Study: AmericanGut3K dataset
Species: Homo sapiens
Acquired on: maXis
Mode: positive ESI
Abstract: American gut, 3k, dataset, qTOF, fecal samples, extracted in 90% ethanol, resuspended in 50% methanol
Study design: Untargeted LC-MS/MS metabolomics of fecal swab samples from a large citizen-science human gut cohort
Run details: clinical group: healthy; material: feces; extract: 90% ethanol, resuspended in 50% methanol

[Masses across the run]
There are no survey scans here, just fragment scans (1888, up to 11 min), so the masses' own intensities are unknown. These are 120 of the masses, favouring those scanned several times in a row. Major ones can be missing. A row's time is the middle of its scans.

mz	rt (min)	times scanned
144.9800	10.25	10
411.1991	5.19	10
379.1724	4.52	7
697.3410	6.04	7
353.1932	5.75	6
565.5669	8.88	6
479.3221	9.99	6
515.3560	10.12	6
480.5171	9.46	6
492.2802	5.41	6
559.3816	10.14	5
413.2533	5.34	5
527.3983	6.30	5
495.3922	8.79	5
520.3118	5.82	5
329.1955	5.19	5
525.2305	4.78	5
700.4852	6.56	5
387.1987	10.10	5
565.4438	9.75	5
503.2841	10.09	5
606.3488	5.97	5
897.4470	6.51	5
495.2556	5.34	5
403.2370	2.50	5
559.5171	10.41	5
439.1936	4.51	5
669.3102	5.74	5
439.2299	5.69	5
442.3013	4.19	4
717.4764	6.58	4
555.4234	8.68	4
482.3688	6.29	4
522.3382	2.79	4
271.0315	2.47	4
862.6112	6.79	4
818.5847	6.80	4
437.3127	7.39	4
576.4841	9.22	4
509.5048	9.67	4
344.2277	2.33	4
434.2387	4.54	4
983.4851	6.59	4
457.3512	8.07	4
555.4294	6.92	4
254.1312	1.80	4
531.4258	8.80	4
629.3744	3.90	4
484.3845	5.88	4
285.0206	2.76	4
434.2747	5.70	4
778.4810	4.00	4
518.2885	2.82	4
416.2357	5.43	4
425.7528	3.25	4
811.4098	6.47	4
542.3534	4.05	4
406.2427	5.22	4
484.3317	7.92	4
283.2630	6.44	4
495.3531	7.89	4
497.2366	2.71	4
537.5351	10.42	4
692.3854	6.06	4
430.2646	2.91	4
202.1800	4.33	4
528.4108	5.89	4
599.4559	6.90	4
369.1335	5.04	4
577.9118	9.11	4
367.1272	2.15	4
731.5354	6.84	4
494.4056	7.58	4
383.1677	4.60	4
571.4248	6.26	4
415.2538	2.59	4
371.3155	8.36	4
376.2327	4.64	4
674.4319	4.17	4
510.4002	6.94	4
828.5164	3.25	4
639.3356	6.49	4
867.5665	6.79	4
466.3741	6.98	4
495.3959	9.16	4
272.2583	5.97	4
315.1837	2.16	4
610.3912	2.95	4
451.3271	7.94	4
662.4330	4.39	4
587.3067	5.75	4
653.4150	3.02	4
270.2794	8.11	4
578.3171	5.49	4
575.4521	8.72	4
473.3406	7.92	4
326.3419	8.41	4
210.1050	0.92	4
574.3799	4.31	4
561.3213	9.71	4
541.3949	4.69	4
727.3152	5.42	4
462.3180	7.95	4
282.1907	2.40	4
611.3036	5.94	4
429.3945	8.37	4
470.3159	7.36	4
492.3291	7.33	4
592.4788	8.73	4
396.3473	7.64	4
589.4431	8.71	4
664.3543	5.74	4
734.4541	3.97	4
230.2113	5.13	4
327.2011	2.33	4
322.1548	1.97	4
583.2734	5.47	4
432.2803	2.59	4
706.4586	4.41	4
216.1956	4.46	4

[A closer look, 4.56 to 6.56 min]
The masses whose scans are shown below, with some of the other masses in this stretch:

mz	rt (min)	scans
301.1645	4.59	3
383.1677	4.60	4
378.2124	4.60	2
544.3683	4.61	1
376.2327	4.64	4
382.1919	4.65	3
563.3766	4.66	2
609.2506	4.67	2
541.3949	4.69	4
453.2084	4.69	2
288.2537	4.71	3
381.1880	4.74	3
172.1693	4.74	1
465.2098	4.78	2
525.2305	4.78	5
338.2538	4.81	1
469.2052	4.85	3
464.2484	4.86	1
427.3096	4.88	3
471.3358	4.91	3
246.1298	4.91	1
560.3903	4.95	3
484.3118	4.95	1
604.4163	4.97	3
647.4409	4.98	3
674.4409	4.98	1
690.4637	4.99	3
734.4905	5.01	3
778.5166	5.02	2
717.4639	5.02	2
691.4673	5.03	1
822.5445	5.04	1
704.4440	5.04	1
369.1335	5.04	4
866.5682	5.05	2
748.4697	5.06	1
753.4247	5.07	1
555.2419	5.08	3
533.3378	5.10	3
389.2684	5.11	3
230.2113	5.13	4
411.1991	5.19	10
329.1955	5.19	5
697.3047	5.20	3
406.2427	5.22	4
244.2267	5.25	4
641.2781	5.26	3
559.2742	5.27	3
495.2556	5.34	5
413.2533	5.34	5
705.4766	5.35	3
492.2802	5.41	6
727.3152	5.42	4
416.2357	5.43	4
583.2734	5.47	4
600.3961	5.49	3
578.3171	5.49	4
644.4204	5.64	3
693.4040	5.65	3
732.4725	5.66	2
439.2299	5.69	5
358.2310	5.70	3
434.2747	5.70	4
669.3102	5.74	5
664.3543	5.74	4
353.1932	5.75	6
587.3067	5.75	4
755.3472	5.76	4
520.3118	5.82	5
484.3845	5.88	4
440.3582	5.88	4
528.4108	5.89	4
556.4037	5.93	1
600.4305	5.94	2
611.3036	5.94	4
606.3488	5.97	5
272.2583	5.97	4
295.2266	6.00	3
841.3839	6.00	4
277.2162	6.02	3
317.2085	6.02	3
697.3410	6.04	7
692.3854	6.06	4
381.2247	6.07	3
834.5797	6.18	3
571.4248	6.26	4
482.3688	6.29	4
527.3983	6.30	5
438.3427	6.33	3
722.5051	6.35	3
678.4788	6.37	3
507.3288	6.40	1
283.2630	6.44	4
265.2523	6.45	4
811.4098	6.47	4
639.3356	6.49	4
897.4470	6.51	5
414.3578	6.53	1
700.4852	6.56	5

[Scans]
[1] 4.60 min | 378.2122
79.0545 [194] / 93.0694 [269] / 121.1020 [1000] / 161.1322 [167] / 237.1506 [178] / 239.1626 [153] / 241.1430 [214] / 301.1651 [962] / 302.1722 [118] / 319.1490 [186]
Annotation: Tentative composition C17H32NO8+. A better scan would help confirm this. Estimated probability 0.82.
Annotated peaks:
79.0545 C6H7+
93.0694 C7H9+
161.1322 C12H17+
239.1626 C14H23O3+
241.1430 C13H21O4+
301.1651 C15H25O6+

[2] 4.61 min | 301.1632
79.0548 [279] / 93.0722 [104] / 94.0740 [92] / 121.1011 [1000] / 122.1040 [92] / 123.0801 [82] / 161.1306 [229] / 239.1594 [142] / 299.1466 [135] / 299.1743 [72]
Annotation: Composition C15H25O6+; not identified further. A better scan would help confirm this. Estimated probability 0.93.
Annotated peaks:
79.0548 C6H7+
121.1011 C9H13+
123.0801 C8H11O+

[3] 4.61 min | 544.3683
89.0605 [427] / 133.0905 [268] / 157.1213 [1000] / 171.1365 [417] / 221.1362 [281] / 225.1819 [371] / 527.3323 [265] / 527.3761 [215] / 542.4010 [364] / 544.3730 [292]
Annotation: Fragments with one fitting formula: 89.0605 C4H9O2+. Possible markers: 89.0605 (polyethylene glycol unit).

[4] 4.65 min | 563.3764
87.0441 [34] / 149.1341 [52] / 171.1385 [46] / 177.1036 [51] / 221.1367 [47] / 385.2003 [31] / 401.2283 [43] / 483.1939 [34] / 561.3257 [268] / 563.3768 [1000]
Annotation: Tentative composition C27H56NaO10+. This ion alone may not settle the call.

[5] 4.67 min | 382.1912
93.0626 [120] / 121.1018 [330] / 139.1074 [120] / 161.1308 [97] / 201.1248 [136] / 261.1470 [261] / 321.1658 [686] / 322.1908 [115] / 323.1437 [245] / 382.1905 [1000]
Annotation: Tentative composition C22H25FN3O2+. A better scan would help confirm this.

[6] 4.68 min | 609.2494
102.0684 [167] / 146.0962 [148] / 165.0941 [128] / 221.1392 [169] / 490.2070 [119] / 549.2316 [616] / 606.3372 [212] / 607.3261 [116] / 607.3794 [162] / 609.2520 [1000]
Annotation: Tentative composition C28H42NaO13+. A better scan would help confirm this.

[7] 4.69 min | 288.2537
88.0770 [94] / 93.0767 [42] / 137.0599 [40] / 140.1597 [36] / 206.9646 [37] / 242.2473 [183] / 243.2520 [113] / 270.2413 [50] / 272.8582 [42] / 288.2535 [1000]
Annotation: Likely formula C16H33NO3 ([M+H]+, ion C16H34NO3+).

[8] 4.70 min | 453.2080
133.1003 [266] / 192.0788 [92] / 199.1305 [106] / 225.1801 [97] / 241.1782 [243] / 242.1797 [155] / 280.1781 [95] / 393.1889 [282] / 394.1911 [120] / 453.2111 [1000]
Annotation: Tentative composition C21H34NaO9+. A better scan would help confirm this.

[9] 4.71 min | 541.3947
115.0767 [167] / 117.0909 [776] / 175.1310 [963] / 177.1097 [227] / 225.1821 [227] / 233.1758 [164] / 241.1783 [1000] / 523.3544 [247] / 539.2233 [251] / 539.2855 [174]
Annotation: Tentative composition C27H57O10+. A better scan would help confirm this. Some main peaks are unassigned, so the spectrum may be mixed.

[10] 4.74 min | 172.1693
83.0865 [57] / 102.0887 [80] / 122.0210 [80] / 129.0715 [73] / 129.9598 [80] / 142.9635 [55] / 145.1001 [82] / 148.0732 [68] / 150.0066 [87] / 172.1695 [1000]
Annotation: Tentative composition C10H22NO+.

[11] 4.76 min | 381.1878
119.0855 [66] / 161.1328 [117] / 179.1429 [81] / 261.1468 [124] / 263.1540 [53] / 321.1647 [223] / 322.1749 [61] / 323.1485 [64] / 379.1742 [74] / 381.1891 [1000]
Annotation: Tentative composition C18H30NaO7+. Estimated probability 0.60.
Annotated peaks:
119.0855 C9H11+
161.1328 C12H17+
179.1429 C12H19O+
321.1647 C16H26NaO5+
381.1891 C18H30NaO7+ precursor

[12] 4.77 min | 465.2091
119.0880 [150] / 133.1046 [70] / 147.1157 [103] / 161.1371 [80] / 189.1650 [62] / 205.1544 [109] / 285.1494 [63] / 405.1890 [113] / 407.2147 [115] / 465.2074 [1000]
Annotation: Tentative composition C22H34NaO9+. A better scan would help confirm this.

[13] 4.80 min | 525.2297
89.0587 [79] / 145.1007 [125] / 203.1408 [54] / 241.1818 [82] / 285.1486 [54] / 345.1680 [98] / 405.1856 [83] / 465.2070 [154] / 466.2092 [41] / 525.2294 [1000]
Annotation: Tentative composition C24H38NaO11+. Estimated probability 0.60.
Annotated peaks:
89.0587 C4H9O2+
145.1007 C11H13+
203.1408 C12H20NaO+
285.1486 C18H21O3+
345.1680 C18H26NaO5+
405.1856 C20H30NaO7+
465.2070 C22H34NaO9+
525.2294 C24H38NaO11+ precursor

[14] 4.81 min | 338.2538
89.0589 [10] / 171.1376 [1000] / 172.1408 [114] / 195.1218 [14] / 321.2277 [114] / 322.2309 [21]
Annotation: Likely 2-[2-[2-(2-hydroxyethoxy)ethoxy]ethoxy]ethyl octanoate, CCCCCCCC(=O)OCCOCCOCCOCCO (C16H32O6, [M+NH4]+). Estimated probability 0.70.
Chance of each structure for C16H32O6 [M+NH4]+:
2-[2-[2-(2-hydroxyethoxy)ethoxy]ethoxy]ethyl octanoate, CCCCCCCC(=O)OCCOCCOCCOCCO: 70%
CCCCC(CC)C(=O)OCCOCCOCCOCCO: 4%
none of these: 26%
Annotated peaks:
171.1376 C10H19O2+ from *CCOC(=O)CCCCCCC
321.2277 C16H33O6+

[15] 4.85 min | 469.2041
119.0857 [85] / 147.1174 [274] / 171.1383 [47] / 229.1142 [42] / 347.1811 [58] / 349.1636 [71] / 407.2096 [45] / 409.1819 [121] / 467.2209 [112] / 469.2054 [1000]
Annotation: Tentative composition C21H34NaO10+. Estimated probability 0.61.
Annotated peaks:
119.0857 C9H11+
147.1174 C11H15+
171.1383 C10H19O2+
347.1811 C18H28NaO5+
409.1819 C19H30NaO8+
469.2054 C21H34NaO10+ precursor

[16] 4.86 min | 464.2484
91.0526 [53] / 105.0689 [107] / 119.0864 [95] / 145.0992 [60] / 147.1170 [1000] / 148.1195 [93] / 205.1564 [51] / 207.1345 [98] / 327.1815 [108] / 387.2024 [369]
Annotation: Tentative composition C21H38NO10+. Estimated probability 0.66.
Annotated peaks:
105.0689 C8H9+
147.1170 C11H15+
387.2024 C19H31O8+

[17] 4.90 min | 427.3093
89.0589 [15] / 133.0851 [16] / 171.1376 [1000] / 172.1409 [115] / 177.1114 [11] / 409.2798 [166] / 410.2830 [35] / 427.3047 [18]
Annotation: Tentative formulas, best first: C22H43N4O2S+, score 0.19.

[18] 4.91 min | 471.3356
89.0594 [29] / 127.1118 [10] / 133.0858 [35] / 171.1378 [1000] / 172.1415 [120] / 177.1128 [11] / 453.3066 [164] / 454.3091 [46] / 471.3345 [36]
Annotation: Tentative formulas, best first: C24H47N4O3S+, score 0.12.

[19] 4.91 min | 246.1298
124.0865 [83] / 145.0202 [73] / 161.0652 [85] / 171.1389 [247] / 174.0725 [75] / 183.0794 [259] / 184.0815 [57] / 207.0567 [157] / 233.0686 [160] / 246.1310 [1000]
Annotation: Unknown.

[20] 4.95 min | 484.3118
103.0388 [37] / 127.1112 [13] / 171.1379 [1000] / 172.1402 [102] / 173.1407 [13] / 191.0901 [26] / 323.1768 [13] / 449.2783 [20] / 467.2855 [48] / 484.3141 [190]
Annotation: Likely CCCCCCCC(=O)OCCOCCOCCOCCOCCOCCOCC(=O)O (C22H42O10, [M+NH4]+). Estimated probability 0.77.
Chance of each structure for C22H42O10 [M+NH4]+:
CCCCCCCC(=O)OCCOCCOCCOCCOCCOCCOCC(=O)O: 77%
none of these: 23%
Annotated peaks:
171.1379 C10H19O2+ from *CCOC(=O)CCCCCCC
467.2855 C22H43O10+
484.3141 C22H46NO10+ precursor

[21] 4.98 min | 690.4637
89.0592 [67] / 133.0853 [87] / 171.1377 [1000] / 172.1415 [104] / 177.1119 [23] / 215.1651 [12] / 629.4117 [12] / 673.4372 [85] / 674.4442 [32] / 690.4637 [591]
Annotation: Likely CCCCCCCC(=O)OCCOCCOCCOCCOCCOCCOCCOCCOCCOCCOCCOCCO (C32H64O14, [M+NH4]+). Estimated probability 0.78.
Chance of each structure for C32H64O14 [M+NH4]+:
CCCCCCCC(=O)OCCOCCOCCOCCOCCOCCOCCOCCOCCOCCOCCOCCO: 78%
none of these: 22%
Annotated peaks:
89.0592 C4H9O2+ from *CCOCCO
171.1377 C10H19O2+ from *CCOC(=O)CCCCCCC
673.4372 C32H65O14+
690.4637 C32H68NO14+ precursor

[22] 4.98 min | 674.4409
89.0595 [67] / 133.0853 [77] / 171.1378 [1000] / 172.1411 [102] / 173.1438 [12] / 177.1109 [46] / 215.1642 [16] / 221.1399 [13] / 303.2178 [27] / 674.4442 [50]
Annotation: Tentative formulas, best first: C42H60NO6+, score 0.11. Fragments with one fitting formula: 89.0595 C4H9O2+.

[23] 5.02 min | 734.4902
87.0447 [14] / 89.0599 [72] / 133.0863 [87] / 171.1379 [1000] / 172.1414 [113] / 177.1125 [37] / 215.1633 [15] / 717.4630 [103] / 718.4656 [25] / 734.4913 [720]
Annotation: Likely CCCCCCCC(=O)OCCOCCOCCOCCOCCOCCOCCOCCOCCOCCOCCOCCOCCO (C34H68O15, [M+NH4]+). Estimated probability 0.74.
Chance of each structure for C34H68O15 [M+NH4]+:
CCCCCCCC(=O)OCCOCCOCCOCCOCCOCCOCCOCCOCCOCCOCCOCCOCCO: 74%
CCCCC(CC)C(=O)OCCOCCOCCOCCOCCOCCOCCOCCOCCOCCOCCOCCOCCO: 4%
none of these: 22%
Annotated peaks:
89.0599 C4H9O2+ from *CCOCCO
171.1379 C10H19O2+ from *CCOC(=O)CCCCCCC
717.4630 C34H69O15+
734.4913 C34H72NO15+ precursor

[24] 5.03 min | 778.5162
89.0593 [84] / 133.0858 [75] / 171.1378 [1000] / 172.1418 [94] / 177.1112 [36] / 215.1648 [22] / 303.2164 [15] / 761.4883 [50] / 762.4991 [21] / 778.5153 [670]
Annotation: Likely CCCCCCCC(=O)OCCOCCOCCOCCOCCOCCOCCOCCOCCOCCOCCOCCOCCOCCO (C36H72O16, [M+NH4]+). Estimated probability 0.72.
Chance of each structure for C36H72O16 [M+NH4]+:
CCCCCCCC(=O)OCCOCCOCCOCCOCCOCCOCCOCCOCCOCCOCCOCCOCCOCCO: 72%
CCCCC(CC)C(=O)OCCOCCOCCOCCOCCOCCOCCOCCOCCOCCOCCOCCOCCOCCO: 4%
none of these: 24%
Annotated peaks:
89.0593 C4H9O2+ from *CCOCCO
171.1378 C10H19O2+ from *CCOC(=O)CCCCCCC
761.4883 C36H73O16+
778.5153 C36H76NO16+ precursor

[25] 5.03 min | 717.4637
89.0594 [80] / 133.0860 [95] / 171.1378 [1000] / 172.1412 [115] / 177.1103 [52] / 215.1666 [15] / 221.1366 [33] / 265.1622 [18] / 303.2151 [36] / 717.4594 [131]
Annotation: Elutes with scan 23, and the two masses fit one molecule, C34H68O15, as [M+NH4]+ there and [M+H]+ here. Likely CCCCCCCC(=O)OCCOCCOCCOCCOCCOCCOCCOCCOCCOCCOCCOCCOCCO (C34H68O15, [M+H]+). Estimated probability 0.75.
Chance of each structure for C34H68O15 [M+H]+:
CCCCCCCC(=O)OCCOCCOCCOCCOCCOCCOCCOCCOCCOCCOCCOCCOCCO: 75%
none of these: 25%
Annotated peaks:
89.0594 C4H9O2+ from *CCOCCO
171.1378 C10H19O2+ from *CCOC(=O)CCCCCCC
717.4594 C34H69O15+ precursor

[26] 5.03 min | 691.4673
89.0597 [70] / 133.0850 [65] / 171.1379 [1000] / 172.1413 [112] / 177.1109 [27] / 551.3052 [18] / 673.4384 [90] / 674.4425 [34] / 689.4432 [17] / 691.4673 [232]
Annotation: Likely CCCCCCCC(=O)OCCOCCOCCOCCOCCOCCOCCOCCOCCOCCOCCOCCO (C32H64O14, [M+NH4]+). The selected precursor is its M+1 isotope peak. Estimated probability 0.71.

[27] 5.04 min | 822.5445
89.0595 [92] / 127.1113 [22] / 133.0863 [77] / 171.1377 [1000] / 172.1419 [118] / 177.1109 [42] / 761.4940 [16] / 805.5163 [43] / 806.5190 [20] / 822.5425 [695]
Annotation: Likely CCCCCCCC(=O)OCCOCCOCCOCCOCCOCCOCCOCCOCCOCCOCCOCCOCCOCCOCCO (C38H76O17, [M+NH4]+). Estimated probability 0.73.
Chance of each structure for C38H76O17 [M+NH4]+:
CCCCCCCC(=O)OCCOCCOCCOCCOCCOCCOCCOCCOCCOCCOCCOCCOCCOCCOCCO: 73%
CCCCC(CC)C(=O)OCCOCCOCCOCCOCCOCCOCCOCCOCCOCCOCCOCCOCCOCCOCCO: 4%
none of these: 23%
Annotated peaks:
89.0595 C4H9O2+ from *CCOCCO
171.1377 C10H19O2+ from *CCOC(=O)CCCCCCC
805.5163 C38H77O17+
822.5425 C38H80NO17+ precursor

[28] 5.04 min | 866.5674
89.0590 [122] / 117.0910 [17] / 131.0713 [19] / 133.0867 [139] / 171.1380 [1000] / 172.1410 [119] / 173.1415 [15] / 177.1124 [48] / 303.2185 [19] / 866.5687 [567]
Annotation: Likely CCCCCCCC(=O)OCCOCCOCCOCCOCCOCCOCCOCCOCCOCCOCCOCCOCCOCCOCCOCCO (C40H80O18, [M+NH4]+). Estimated probability 0.73.
Chance of each structure for C40H80O18 [M+NH4]+:
CCCCCCCC(=O)OCCOCCOCCOCCOCCOCCOCCOCCOCCOCCOCCOCCOCCOCCOCCOCCO: 73%
none of these: 27%
Annotated peaks:
89.0590 C4H9O2+ from *CCOCCO
171.1380 C10H19O2+ from *CCOC(=O)CCCCCCC
866.5687 C40H84NO18+ precursor

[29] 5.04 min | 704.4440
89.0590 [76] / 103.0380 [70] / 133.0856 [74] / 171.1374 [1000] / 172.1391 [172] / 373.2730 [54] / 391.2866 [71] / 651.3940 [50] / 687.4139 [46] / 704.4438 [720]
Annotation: Tentatively CCCCCCCC(=O)OCCOCCOCCOCCOCCOCCOCCOCCOCCOCCOCCOCC(=O)O (C32H62O15, [M+NH4]+). Estimated probability 0.51. Likely class: Carboxylic acids and derivatives.
Chance of each structure for C32H62O15 [M+NH4]+:
CCCCCCCC(=O)OCCOCCOCCOCCOCCOCCOCCOCCOCCOCCOCCOCC(=O)O: 51%
CCCCCCCC(=O)OCCOC(=O)COCCOCCOCCOCCOCCOCCOCCOCCOCCOCCO (in silico): 3%
none of these: 46%
Annotated peaks:
89.0590 C4H9O2+
103.0380 C4H7O3+
171.1374 C10H19O2+
373.2730 C24H37O3+
651.3940 C32H59O13+
687.4139 C32H63O15+
704.4438 C32H66NO15+ precursor

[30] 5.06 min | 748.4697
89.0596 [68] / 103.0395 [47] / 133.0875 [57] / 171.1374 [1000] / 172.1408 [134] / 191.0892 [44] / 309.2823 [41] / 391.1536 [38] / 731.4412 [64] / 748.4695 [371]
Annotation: Likely formula C34H66O16 ([M+NH4]+, ion C34H70NO16+). Estimated probability 0.94.
Chance of each structure for C34H66O16 [M+NH4]+:
CCCCCCCC(=O)OCCOCCOCCOCCOCCOCCOCCOCCOCCOCCOCCOCCOCC(=O)O: 46%
none of these: 54%
Annotated peaks:
89.0596 C4H9O2+
103.0395 C4H7O3+
171.1374 C10H19O2+
731.4412 C34H67O16+
748.4695 C34H70NO16+ precursor

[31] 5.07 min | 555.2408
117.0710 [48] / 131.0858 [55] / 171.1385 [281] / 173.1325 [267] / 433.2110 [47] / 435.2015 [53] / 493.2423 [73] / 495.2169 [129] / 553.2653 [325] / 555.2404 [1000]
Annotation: Tentative composition C25H40NaO12+. This ion alone may not settle the call. Estimated probability 0.78.
Annotated peaks:
131.0858 C10H11+
171.1385 C10H19O2+
173.1325 C13H17+
435.2015 C23H31O8+
493.2423 C24H38NaO9+
495.2169 C23H36NaO10+
555.2404 C25H40NaO12+ precursor

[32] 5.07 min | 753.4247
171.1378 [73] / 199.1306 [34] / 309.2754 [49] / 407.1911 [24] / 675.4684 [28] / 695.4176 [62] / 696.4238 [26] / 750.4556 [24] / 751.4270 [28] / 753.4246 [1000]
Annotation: Elutes with scan 30, and the two masses fit one molecule, C34H66O16, as [M+NH4]+ there and [M+Na]+ here. The ion is then C34H66NaO16+.
Annotated peaks:
171.1378 C10H19O2+
199.1306 C9H20NaO3+
309.2754 C18H38NaO2+
407.1911 C18H31O10+
753.4246 C34H66NaO16+ precursor

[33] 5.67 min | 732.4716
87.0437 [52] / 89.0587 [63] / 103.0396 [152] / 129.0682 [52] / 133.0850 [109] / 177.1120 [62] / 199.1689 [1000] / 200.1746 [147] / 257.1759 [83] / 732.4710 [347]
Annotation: Likely formula C34H66O15 ([M+NH4]+, ion C34H70NO15+). Estimated probability 0.93.
Chance of each structure for C34H66O15 [M+NH4]+:
CCCCCCCCCC(=O)OCCOCCOCCOCCOCCOCCOCCOCCOCCOCCOCCOCC(=O)O: 52%
CCCCCCCCCC(=O)OCCOC(=O)COCCOCCOCCOCCOCCOCCOCCOCCOCCOCCO (in silico): 4%
none of these: 44%
Annotated peaks:
87.0437 C4H7O2+
89.0587 C4H9O2+
103.0396 C4H7O3+
199.1689 C12H23O2+
732.4710 C34H70NO15+ precursor

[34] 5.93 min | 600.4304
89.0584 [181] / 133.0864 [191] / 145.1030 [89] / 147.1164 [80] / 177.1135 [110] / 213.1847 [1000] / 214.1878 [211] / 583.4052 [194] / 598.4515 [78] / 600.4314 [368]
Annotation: Likely formula C29H58O11 ([M+NH4]+, ion C29H62NO11+). Estimated probability 0.92.
Chance of each structure for C29H58O11 [M+NH4]+:
CCCCCCCCCCC(=O)OCCOCCOCCOCCOCCOCCOCCOCCOCCO (in silico): 19%
none of these: 81%
Annotated peaks:
147.1164 C11H15+
213.1847 C13H25O2+
583.4052 C29H59O11+
600.4314 C29H62NO11+ precursor

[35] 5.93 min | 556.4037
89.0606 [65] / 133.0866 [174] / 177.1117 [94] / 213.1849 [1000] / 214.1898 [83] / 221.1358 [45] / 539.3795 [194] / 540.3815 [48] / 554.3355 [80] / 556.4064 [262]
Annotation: Likely formula C27H54O10 ([M+NH4]+, ion C27H58NO10+). Estimated probability 0.94.
Chance of each structure for C27H54O10 [M+NH4]+:
CCCCCCCCCCC(=O)OCCOCCOCCOCCOCCOCCOCCOCCO (in silico): 18%
none of these: 82%
Annotated peaks:
213.1849 C13H25O2+
539.3795 C27H55O10+
556.4064 C27H58NO10+ precursor

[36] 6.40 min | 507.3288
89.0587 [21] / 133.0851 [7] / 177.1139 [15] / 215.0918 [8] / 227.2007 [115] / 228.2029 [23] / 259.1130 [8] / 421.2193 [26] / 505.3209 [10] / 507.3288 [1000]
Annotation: Likely formula C27H48O7 ([M+Na]+, ion C27H48NaO7+). Estimated probability 0.93. Likely class: Benzene and substituted derivatives.
Chance of each structure for C27H48O7 [M+Na]+:
CCCCCCC(C)(C)c1ccc(OCCOCCOCCOCCOCCOCCO)cc1: 49%
CCC(C)CCC(CC)c1ccc(OCCOCCOCCOCCOCCOCCO)cc1: 4%
CCC(C)(C)CC(C)(C)c1ccc(OCCOCCOCCOCCOCCOCCO)cc1 (in silico): 3%
none of these: 44%
Annotated peaks:
215.0918 C10H15O5+
227.2007 C14H27O2+
259.1130 C10H20NaO6+
421.2193 C21H34NaO7+
507.3288 C27H48NaO7+ precursor

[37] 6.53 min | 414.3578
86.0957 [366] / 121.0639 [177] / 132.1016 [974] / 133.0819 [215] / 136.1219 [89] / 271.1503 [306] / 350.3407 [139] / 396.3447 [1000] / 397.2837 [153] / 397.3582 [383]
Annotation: Composition C24H48NO4+; not identified further. Estimated probability 1.00. Likely class: Carboxylic acids and derivatives.
Annotated peaks:
86.0957 C5H12N+
121.0639 C8H9O+
132.1016 C6H14NO2+
350.3407 C23H44NO+
396.3447 C24H46NO3+

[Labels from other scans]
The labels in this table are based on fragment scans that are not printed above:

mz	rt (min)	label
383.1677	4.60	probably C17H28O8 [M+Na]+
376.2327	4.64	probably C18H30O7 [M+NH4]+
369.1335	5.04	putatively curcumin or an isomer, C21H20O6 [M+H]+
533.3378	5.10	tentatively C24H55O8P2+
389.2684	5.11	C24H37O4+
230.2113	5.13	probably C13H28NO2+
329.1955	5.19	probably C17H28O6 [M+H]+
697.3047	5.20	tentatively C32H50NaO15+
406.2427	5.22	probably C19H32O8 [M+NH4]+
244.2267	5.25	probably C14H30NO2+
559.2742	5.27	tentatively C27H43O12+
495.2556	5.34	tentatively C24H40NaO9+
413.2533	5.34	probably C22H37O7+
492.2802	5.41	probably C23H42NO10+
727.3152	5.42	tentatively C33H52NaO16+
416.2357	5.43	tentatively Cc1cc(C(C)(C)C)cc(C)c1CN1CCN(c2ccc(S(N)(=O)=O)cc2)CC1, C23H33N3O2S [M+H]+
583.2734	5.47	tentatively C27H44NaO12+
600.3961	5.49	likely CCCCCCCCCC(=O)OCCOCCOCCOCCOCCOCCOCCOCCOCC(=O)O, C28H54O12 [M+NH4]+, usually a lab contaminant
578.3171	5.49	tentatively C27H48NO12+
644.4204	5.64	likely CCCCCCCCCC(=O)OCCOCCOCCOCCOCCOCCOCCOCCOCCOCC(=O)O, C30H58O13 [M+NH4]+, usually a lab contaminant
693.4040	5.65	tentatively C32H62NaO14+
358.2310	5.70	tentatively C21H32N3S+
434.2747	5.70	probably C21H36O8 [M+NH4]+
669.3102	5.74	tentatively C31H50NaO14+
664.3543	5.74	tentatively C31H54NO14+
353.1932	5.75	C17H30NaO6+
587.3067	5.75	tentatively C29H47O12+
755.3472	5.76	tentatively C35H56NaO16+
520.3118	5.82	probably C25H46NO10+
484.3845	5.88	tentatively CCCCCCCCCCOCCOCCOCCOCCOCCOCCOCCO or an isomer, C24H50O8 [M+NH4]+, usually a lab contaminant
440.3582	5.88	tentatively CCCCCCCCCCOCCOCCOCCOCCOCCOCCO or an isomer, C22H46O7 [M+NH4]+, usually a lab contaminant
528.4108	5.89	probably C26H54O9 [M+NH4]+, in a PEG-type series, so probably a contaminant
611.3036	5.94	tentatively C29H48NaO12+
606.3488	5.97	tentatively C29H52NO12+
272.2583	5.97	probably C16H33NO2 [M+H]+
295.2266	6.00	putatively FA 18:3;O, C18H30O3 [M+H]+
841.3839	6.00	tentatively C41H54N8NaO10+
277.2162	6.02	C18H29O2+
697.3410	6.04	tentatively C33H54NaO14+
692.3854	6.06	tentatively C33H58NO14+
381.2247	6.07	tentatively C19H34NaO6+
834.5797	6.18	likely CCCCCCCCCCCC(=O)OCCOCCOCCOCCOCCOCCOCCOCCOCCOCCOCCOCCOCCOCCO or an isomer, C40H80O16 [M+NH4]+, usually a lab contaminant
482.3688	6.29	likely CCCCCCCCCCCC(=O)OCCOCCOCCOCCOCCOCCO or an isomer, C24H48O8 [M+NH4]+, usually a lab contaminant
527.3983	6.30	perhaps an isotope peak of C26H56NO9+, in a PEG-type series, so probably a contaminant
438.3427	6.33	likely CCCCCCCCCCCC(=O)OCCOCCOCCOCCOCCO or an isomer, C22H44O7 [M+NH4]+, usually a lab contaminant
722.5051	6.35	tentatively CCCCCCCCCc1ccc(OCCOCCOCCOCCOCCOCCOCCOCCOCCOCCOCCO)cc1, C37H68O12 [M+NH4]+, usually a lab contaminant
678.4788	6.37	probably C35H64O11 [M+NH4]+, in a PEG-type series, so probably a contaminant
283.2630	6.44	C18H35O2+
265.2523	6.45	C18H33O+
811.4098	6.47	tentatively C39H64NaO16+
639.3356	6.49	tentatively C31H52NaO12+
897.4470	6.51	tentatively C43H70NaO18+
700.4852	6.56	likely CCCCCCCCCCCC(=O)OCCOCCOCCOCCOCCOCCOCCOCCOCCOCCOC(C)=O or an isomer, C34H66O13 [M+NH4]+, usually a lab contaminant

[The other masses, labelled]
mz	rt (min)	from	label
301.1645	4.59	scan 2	probably C15H25O6+
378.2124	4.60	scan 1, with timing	probably [M+NH4]+ of the molecule that gives 383.1677 (C17H28O8)
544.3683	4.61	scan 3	unassigned
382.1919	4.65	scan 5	tentatively C22H25FN3O2+
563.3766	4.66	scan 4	tentatively C27H56NaO10+
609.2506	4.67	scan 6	tentatively C28H42NaO13+
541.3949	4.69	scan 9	tentatively C27H57O10+ (the spectrum may be mixed)
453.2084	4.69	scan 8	tentatively C21H34NaO9+
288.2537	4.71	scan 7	probably C16H33NO3 [M+H]+
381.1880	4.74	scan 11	tentatively C18H30NaO7+
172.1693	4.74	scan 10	tentatively C10H22NO+
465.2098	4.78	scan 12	tentatively C22H34NaO9+
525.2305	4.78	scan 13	tentatively C24H38NaO11+
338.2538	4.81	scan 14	likely 2-[2-[2-(2-hydroxyethoxy)ethoxy]ethoxy]ethyl octanoate, C16H32O6 [M+NH4]+, usually a lab contaminant
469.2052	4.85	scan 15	tentatively C21H34NaO10+
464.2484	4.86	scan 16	tentatively C21H38NO10+
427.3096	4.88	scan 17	unassigned
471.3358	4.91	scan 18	unassigned
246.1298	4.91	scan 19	unassigned
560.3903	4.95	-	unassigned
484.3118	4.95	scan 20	likely CCCCCCCC(=O)OCCOCCOCCOCCOCCOCCOCC(=O)O, C22H42O10 [M+NH4]+, usually a lab contaminant
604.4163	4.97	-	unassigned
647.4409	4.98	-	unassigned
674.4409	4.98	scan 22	unassigned
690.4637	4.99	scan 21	likely CCCCCCCC(=O)OCCOCCOCCOCCOCCOCCOCCOCCOCCOCCOCCOCCO, C32H64O14 [M+NH4]+, usually a lab contaminant
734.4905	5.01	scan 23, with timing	probably [M+NH4]+ of the molecule that gives 717.4639 (C34H68O15), usually a lab contaminant
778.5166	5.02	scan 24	likely CCCCCCCC(=O)OCCOCCOCCOCCOCCOCCOCCOCCOCCOCCOCCOCCOCCOCCO, C36H72O16 [M+NH4]+, usually a lab contaminant
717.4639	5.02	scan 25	likely CCCCCCCC(=O)OCCOCCOCCOCCOCCOCCOCCOCCOCCOCCOCCOCCOCCO, C34H68O15 [M+H]+, usually a lab contaminant
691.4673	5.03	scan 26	perhaps an isotope peak of C32H68NO14+
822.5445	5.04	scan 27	likely CCCCCCCC(=O)OCCOCCOCCOCCOCCOCCOCCOCCOCCOCCOCCOCCOCCOCCOCCO, C38H76O17 [M+NH4]+, usually a lab contaminant
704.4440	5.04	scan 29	tentatively CCCCCCCC(=O)OCCOCCOCCOCCOCCOCCOCCOCCOCCOCCOCCOCC(=O)O, C32H62O15 [M+NH4]+, usually a lab contaminant
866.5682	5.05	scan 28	likely CCCCCCCC(=O)OCCOCCOCCOCCOCCOCCOCCOCCOCCOCCOCCOCCOCCOCCOCCOCCO, C40H80O18 [M+NH4]+, usually a lab contaminant
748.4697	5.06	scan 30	probably C34H66O16 [M+NH4]+
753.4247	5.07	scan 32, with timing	probably [M+Na]+ of the molecule that gives 748.4697 (C34H66O16)
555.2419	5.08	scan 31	tentatively C25H40NaO12+
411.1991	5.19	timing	probably [M+Na]+ of the molecule that gives 406.2427 (C19H32O8)
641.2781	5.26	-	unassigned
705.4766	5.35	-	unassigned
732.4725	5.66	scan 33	probably C34H66O15 [M+NH4]+, in a PEG-type series, so probably a contaminant
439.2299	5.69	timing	probably [M+Na]+ of the molecule that gives 434.2747 (C21H36O8)
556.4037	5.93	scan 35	probably C27H54O10 [M+NH4]+
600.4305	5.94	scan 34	probably C29H58O11 [M+NH4]+
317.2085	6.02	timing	probably [M+Na]+ of the molecule that gives 295.2266 (putatively FA 18:3;O)
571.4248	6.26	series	probably an ethoxylated polymer, one of a series with steps of C2H4O
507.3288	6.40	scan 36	probably C27H48O7 [M+Na]+
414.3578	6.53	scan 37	C24H48NO4+

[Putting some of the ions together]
- At 4.60 min, 2 masses probably come from one molecule, C17H28O8: 383.1677 [M+Na]+ and 378.2124 [M+NH4]+.
- At 5.02 min, 2 masses probably come from one molecule, likely CCCCCCCC(=O)OCCOCCOCCOCCOCCOCCOCCOCCOCCOCCOCCOCCOCCO (C34H68O15), usually a lab contaminant: 717.4639 [M+H]+ and 734.4905 [M+NH4]+.
- At 5.06 min, 2 masses probably come from one molecule, C34H66O16: 748.4697 [M+NH4]+ and 753.4247 [M+Na]+.
- At 5.22 min, 2 masses probably come from one molecule, C19H32O8: 406.2427 [M+NH4]+ and 411.1991 [M+Na]+.
- At 5.70 min, 2 masses probably come from one molecule, C21H36O8: 434.2747 [M+NH4]+ and 439.2299 [M+Na]+.
- At 6.00 min, 2 masses probably come from one molecule, putatively FA 18:3;O (C18H30O3): 295.2266 [M+H]+ and 317.2085 [M+Na]+.